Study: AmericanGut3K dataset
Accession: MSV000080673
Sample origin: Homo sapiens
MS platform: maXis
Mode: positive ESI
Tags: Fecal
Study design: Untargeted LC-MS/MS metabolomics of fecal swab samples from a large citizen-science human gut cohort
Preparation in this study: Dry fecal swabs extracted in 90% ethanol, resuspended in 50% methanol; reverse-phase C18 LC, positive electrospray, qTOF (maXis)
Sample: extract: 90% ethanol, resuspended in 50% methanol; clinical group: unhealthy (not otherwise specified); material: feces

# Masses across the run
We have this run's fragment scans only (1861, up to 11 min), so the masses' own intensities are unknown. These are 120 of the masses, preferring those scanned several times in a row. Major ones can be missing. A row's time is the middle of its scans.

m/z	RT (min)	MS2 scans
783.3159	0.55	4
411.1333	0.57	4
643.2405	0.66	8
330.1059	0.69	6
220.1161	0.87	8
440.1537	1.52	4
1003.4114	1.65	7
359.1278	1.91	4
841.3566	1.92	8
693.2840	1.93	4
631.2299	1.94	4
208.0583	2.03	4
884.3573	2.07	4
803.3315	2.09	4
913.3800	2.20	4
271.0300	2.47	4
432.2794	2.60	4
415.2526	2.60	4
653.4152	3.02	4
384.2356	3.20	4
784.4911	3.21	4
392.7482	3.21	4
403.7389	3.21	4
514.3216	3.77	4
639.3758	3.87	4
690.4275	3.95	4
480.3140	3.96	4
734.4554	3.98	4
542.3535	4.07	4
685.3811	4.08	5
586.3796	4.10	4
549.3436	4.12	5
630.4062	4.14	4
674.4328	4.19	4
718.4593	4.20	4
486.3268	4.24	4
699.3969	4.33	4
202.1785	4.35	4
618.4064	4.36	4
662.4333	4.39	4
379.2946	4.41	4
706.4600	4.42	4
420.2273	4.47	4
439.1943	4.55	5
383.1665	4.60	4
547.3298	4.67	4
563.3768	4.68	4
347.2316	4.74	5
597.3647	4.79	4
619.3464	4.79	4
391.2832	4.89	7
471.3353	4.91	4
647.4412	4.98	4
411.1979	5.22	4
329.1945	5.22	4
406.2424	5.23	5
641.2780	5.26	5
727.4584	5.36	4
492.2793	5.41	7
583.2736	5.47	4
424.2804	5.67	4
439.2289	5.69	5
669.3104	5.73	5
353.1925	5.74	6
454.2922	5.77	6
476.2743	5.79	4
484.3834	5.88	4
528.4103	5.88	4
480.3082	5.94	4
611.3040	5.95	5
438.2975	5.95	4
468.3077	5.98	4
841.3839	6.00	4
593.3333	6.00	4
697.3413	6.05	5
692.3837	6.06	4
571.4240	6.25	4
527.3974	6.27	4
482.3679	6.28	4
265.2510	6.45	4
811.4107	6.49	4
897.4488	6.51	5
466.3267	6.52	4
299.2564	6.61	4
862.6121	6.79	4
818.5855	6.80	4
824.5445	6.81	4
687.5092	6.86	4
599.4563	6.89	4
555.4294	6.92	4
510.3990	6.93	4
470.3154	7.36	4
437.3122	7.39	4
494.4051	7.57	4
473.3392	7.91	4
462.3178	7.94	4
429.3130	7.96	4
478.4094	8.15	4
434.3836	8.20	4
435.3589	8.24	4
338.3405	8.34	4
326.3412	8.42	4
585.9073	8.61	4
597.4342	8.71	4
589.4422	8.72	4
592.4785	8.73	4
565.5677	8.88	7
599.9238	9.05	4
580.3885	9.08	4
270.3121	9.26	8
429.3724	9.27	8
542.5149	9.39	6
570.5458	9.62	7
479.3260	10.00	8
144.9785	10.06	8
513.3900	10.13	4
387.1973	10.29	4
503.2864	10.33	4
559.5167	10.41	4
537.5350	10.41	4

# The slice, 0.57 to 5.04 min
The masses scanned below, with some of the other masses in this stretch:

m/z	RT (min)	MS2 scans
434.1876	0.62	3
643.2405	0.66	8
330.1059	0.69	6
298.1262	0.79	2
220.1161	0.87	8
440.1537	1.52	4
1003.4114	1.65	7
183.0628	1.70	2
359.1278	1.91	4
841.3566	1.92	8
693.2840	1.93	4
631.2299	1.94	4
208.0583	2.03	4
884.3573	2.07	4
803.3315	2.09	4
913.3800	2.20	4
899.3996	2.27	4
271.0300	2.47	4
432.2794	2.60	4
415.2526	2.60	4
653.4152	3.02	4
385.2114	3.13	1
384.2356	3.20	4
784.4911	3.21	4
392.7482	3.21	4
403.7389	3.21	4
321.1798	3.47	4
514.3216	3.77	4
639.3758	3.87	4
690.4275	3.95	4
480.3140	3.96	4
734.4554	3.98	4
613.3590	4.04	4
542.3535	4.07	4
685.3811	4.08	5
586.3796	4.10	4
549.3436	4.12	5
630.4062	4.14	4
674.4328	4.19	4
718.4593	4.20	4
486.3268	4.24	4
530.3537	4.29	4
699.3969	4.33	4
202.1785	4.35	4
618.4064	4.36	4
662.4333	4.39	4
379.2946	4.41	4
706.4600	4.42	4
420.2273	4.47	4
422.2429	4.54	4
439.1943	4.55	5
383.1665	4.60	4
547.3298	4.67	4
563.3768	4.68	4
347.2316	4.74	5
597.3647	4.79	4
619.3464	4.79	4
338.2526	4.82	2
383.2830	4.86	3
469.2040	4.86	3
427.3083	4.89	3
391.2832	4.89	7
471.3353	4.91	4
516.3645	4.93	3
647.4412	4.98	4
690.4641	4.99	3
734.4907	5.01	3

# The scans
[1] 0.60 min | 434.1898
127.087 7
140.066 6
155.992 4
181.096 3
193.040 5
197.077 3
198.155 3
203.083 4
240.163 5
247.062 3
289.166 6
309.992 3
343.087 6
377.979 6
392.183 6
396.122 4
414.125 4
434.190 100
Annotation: Best ion formula, uncertain: C25H28N3O2S+. A better scan would help confirm this.

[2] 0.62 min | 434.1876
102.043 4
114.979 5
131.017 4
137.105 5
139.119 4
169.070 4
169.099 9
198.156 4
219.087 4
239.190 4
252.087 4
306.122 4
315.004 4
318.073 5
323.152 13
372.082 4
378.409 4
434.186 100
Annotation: Best ion formula, uncertain: C25H28N3O2S+. A better scan would help confirm this.

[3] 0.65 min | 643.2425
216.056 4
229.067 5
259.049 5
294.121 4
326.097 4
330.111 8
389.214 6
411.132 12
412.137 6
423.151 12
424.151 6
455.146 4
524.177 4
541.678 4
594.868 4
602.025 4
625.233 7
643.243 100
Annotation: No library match. Formula: undetermined. Losses from the precursor: H2O to 625.233.

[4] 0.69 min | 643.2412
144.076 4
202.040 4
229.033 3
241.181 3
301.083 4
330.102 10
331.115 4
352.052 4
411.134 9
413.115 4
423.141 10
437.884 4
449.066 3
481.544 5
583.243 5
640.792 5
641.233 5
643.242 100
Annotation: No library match. Formula: undetermined. Small ions: 144.076 C5H10N3O2+.

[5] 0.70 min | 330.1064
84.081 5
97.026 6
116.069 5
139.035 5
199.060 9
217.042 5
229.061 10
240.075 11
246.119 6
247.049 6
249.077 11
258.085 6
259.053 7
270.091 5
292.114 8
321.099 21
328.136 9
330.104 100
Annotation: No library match. Formula: undetermined. Small ions: 84.081 C5H10N+. Possible markers: 84.081 (lysine or pipecolate immonium).

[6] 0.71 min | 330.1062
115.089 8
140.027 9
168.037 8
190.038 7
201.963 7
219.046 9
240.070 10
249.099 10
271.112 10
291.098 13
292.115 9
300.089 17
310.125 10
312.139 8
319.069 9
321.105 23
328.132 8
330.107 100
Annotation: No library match. Formula: undetermined.

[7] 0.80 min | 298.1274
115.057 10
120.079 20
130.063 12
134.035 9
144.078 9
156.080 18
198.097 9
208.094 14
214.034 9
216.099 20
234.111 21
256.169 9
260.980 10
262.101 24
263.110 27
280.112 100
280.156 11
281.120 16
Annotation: Composition C14H20NO6+; not identified further. A better scan would help confirm this. Some main peaks are unassigned, so the spectrum may be mixed.

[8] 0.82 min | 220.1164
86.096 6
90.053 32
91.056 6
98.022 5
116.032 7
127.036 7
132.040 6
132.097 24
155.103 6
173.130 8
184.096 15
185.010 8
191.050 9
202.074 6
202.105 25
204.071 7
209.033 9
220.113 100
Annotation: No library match. Formula: undetermined. Losses from the precursor: H2O to 202.105. Small ions: 86.096 C5H12N+. Possible markers: 86.096 (leucine or isoleucine immonium).

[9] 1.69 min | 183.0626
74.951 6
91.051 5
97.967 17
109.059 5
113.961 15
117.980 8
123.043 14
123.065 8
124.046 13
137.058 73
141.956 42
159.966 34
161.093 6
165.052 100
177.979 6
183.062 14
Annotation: Best ion formula, uncertain: C7H12NaO4+. This ion alone may not settle the call.
Peak formulas, by exact mass: 183.062 C7H12NaO4+ (precursor) | 165.052 C7H10NaO3+ (loss of H2O) | 137.058 C6H10NaO2+ (loss of CH2O2) | 123.065 C4H11O4+ (loss of C3HNa)

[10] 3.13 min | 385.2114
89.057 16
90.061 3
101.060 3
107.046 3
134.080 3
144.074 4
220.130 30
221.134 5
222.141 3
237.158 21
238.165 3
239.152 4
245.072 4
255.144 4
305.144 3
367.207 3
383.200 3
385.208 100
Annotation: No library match. Formula: undetermined. Losses from the precursor: C6H10O4 to 239.152. Small ions: 134.080 C5H12NO3+.

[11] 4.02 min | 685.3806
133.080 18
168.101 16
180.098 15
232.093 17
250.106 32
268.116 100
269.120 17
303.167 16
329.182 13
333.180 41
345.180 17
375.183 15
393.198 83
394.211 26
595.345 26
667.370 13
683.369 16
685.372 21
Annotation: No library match. Tentative formulas, best first: C36H53N4O9+, score 0.11. Losses from the precursor: H2O to 667.370.

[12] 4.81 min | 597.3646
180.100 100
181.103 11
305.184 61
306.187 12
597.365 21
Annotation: Likely Stercobilinogen, CCC1C(=O)NC(Cc2[nH]c(Cc3[nH]c(CC4NC(=O)C(C)C4CC)c(C)c3CCC(=O)O)c(CCC(=O)O)c2C)C1C (C33H48N4O6, [M+H]+).
Candidates for C33H48N4O6 [M+H]+, with the chance of each: Stercobilinogen, CCC1C(=O)NC(Cc2[nH]c(Cc3[nH]c(CC4NC(=O)C(C)C4CC)c(C)c3CCC(=O)O)c(CCC(=O)O)c2C)C1C, p=0.72 | something else, p=0.28
Peak formulas, by exact mass: 597.365 C33H49N4O6+ (precursor) | 305.184 C17H25N2O3+ | 180.100 C8H12N4O+•

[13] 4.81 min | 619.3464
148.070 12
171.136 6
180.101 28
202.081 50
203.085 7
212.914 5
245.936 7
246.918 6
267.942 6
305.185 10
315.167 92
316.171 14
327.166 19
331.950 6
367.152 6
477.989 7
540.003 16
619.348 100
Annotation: Elutes with scan 12, and the two masses fit one molecule, C33H48N4O6, as [M+H]+ there and [M+Na]+ here. [M+Na]+ of C33H48N4O6; best candidate, uncertain: Stercobilinogen, CCC1C(=O)NC(Cc2[nH]c(Cc3[nH]c(CC4NC(=O)C(C)C4CC)c(C)c3CCC(=O)O)c(CCC(=O)O)c2C)C1C.
Candidates for C33H48N4O6 [M+Na]+, with the chance of each: Stercobilinogen, CCC1C(=O)NC(Cc2[nH]c(Cc3[nH]c(CC4NC(=O)C(C)C4CC)c(C)c3CCC(=O)O)c(CCC(=O)O)c2C)C1C, p=0.68 | something else, p=0.32
Peak formulas, by exact mass: 619.348 C33H48N4NaO6+ (precursor) | 202.081 C7H12N3O4+ | 180.101 C10H14NO2+

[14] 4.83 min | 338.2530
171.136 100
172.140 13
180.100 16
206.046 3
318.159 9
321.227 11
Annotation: Composition C16H36NO6+; not identified further. This ion alone may not settle the call.

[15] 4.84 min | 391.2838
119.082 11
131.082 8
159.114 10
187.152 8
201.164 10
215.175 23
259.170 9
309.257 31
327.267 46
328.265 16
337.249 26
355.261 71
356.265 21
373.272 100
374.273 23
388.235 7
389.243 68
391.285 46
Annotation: Composition C24H39O4+; not identified further. A better scan would help confirm this.
Candidates for C24H38O4 [M+H]+, with the chance of each: 3a,7k-chenodeoxy-cholic-acid, CC(CCC(=O)O)C1CCC2C3C(=O)CC4CC(O)CCC4(C)C3CCC12C, p=0.05 | 12alpha-hydroxy-3-oxo-5beta-cholan-24-oate, CC(CCC(=O)O)C1CCC2C3CCC4CC(=O)CCC4(C)C3CC(O)C12C, p=0.04 | 3beta-Hydroxy-11-oxo-5beta-cholan-24-oic Acid, CC(CCC(=O)O)C1CCC2C3CCC4CC(O)CCC4(C)C3C(=O)CC12C, p=0.04 | something else, p=0.87
Peak formulas, by exact mass: 391.285 C24H39O4+ (precursor) | 373.272 C24H37O3+ (loss of H2O) | 355.261 C24H35O2+ (loss of 2 H2O) | 327.267 C23H35O+ (loss of CH2O2 + H2O) | 309.257 C23H33+ | 259.170 C17H23O2+ | 201.164 C15H21+

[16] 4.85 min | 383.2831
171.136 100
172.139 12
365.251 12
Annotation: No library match. Tentative formulas, best first: C20H39N4OS+, score 0.74. The first would be C20H38N4OS as [M+H]+.

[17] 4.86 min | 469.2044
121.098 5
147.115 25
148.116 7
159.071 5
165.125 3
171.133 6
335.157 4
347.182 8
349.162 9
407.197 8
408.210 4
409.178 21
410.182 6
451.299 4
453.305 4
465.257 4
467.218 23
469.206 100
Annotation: Best ion formula, uncertain: C21H34NaO10+. A better scan would help confirm this.

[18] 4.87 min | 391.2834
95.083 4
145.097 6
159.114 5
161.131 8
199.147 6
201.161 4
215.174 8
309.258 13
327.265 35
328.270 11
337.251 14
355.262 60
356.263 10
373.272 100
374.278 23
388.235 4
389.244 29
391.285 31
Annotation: Composition C24H39O4+; not identified further. A better scan would help confirm this.
Candidates for C24H38O4 [M+H]+, with the chance of each: CC(CCC(=O)O)C1CCC2C3CC(=O)C4CC(O)CCC4(C)C3CCC12C, p=0.05 | 12-Ketolithocholic acid, CC(CCC(=O)O)C1CCC2C3CCC4CC(O)CCC4(C)C3CC(=O)C12C, p=0.04 | 3beta-Hydroxy-11-oxo-5beta-cholan-24-oic Acid, CC(CCC(=O)O)C1CCC2C3CCC4CC(O)CCC4(C)C3C(=O)CC12C, p=0.04 | 1alpha-Hydroxy-3-oxo-5beta-cholan-24-oic Acid, CC(CCC(=O)O)C1CCC2C3CCC4CC(=O)CC(O)C4(C)C3CCC12C, p=0.04 | 3a,7k-chenodeoxy-cholic-acid, CC(CCC(=O)O)C1CCC2C3C(=O)CC4CC(O)CCC4(C)C3CCC12C, p=0.03 | something else, p=0.80
Peak formulas, by exact mass: 391.285 C24H39O4+ (precursor) | 373.272 C24H37O3+ (loss of H2O) | 355.262 C24H35O2+ (loss of 2 H2O) | 337.251 C24H33O+ (loss of 3 H2O) | 309.258 C23H33+ | 199.147 C15H19+

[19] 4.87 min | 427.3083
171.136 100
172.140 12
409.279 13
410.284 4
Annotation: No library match. Tentative formulas, best first: C25H39N4O2+, score 0.17; C22H43N4O2S+, score 0.08.

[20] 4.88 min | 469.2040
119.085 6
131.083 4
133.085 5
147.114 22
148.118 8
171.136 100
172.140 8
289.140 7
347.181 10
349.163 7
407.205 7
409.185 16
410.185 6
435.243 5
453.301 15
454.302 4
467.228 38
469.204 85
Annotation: Best ion formula, uncertain: C21H34NaO10+. A better scan would help confirm this.

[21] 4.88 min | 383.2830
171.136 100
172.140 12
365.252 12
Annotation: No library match. Tentative formulas, best first: C20H39N4OS+, score 0.23.

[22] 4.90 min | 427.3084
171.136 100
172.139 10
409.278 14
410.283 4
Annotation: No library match. Tentative formulas, best first: C25H39N4O2+, score 0.12.

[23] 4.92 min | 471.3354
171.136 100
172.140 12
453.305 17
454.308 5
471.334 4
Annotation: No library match. Tentative formulas, best first: C27H43N4O3+, score 0.09.

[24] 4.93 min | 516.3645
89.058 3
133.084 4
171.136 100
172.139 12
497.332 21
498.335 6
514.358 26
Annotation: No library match. Tentative formulas, best first: C26H50N3O7+, score 0.09.

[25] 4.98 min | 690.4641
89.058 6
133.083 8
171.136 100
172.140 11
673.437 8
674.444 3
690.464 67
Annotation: Best ion formula, uncertain: C32H68NO14+. A better scan would help confirm this. Some main peaks are unassigned, so the spectrum may be mixed.

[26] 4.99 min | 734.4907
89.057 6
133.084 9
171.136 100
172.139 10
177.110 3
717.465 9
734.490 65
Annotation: Best ion formula, uncertain: C34H72NO15+. This ion alone may not settle the call. Some main peaks are unassigned, so the spectrum may be mixed.

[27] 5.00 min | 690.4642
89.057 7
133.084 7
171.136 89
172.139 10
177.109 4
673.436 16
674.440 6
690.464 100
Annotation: Best ion formula, uncertain: C32H68NO14+. A better scan would help confirm this.

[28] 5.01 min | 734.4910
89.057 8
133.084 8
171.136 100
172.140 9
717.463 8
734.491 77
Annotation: Best ion formula, uncertain: C34H72NO15+. This ion alone may not settle the call. Some main peaks are unassigned, so the spectrum may be mixed.

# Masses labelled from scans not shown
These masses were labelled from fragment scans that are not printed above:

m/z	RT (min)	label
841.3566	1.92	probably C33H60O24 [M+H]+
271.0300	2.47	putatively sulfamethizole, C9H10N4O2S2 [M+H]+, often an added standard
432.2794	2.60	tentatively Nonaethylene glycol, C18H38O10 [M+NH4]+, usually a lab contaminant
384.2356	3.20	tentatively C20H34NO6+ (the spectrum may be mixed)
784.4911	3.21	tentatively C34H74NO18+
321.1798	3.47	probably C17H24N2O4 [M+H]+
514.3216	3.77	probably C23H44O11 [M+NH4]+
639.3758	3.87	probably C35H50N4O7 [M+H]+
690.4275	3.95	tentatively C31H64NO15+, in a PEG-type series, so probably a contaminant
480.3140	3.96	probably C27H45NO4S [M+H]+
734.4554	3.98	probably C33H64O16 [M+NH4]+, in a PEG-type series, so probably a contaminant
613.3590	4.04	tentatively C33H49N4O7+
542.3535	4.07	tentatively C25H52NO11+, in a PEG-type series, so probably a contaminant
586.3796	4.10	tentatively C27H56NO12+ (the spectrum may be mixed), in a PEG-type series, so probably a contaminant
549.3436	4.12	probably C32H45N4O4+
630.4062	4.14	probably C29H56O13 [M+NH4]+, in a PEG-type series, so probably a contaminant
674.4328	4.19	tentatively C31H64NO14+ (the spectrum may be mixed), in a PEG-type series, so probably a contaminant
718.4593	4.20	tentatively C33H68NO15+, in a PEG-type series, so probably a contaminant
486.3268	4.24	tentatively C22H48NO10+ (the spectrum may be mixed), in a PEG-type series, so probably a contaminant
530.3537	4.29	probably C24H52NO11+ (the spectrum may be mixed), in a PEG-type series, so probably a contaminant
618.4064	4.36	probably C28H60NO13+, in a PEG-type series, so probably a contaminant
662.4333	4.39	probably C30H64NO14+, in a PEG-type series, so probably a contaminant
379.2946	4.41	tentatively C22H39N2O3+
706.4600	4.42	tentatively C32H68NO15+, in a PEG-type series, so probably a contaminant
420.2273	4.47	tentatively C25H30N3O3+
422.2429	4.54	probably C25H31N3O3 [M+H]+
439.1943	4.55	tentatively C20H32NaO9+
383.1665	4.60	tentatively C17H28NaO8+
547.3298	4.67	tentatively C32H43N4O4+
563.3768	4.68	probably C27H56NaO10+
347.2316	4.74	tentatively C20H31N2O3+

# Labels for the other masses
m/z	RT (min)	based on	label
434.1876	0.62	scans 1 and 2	tentatively C25H28N3O2S+
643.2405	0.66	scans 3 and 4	unlabelled
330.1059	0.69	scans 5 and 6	unlabelled
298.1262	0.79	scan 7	probably C14H20NO6+ (the spectrum may be mixed)
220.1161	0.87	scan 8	unlabelled
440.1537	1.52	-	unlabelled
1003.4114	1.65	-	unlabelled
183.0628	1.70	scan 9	tentatively C7H12NaO4+
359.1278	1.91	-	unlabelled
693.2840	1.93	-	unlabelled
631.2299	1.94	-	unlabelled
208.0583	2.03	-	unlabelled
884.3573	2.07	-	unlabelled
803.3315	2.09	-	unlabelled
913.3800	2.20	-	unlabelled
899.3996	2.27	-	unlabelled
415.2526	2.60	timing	probably [M+H]+ of the molecule that gives 432.2794 (tentatively Nonaethylene glycol), usually a lab contaminant
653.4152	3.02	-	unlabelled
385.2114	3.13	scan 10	unlabelled
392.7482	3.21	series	likely a PEG-type polymer or detergent, one of a series with steps of C2H4O
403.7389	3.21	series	likely a PEG-type polymer or detergent, one of a series with steps of C2H4O
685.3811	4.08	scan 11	unlabelled
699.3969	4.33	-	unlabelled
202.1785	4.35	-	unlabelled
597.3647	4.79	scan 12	likely Stercobilinogen, C33H48N4O6 [M+H]+
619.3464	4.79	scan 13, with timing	probably [M+Na]+ of the molecule that gives 597.3647 (likely Stercobilinogen)
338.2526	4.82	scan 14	probably C16H36NO6+
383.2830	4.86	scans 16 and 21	unlabelled
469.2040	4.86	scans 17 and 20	tentatively C21H34NaO10+
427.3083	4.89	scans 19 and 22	unlabelled
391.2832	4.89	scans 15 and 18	probably C24H39O4+
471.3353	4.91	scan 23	unlabelled
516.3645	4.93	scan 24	unlabelled
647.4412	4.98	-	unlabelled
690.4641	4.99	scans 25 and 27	tentatively C32H68NO14+ (the spectrum may be mixed)
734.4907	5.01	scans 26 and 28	tentatively C34H72NO15+ (the spectrum may be mixed)

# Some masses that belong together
- At 2.60 min, 2 masses probably come from one molecule, tentatively Nonaethylene glycol (C18H38O10), usually a lab contaminant: 432.2794 [M+NH4]+ and 415.2526 [M+H]+.
- At 4.79 min, 2 masses probably come from one molecule, likely Stercobilinogen (C33H48N4O6): 597.3647 [M+H]+ and 619.3464 [M+Na]+.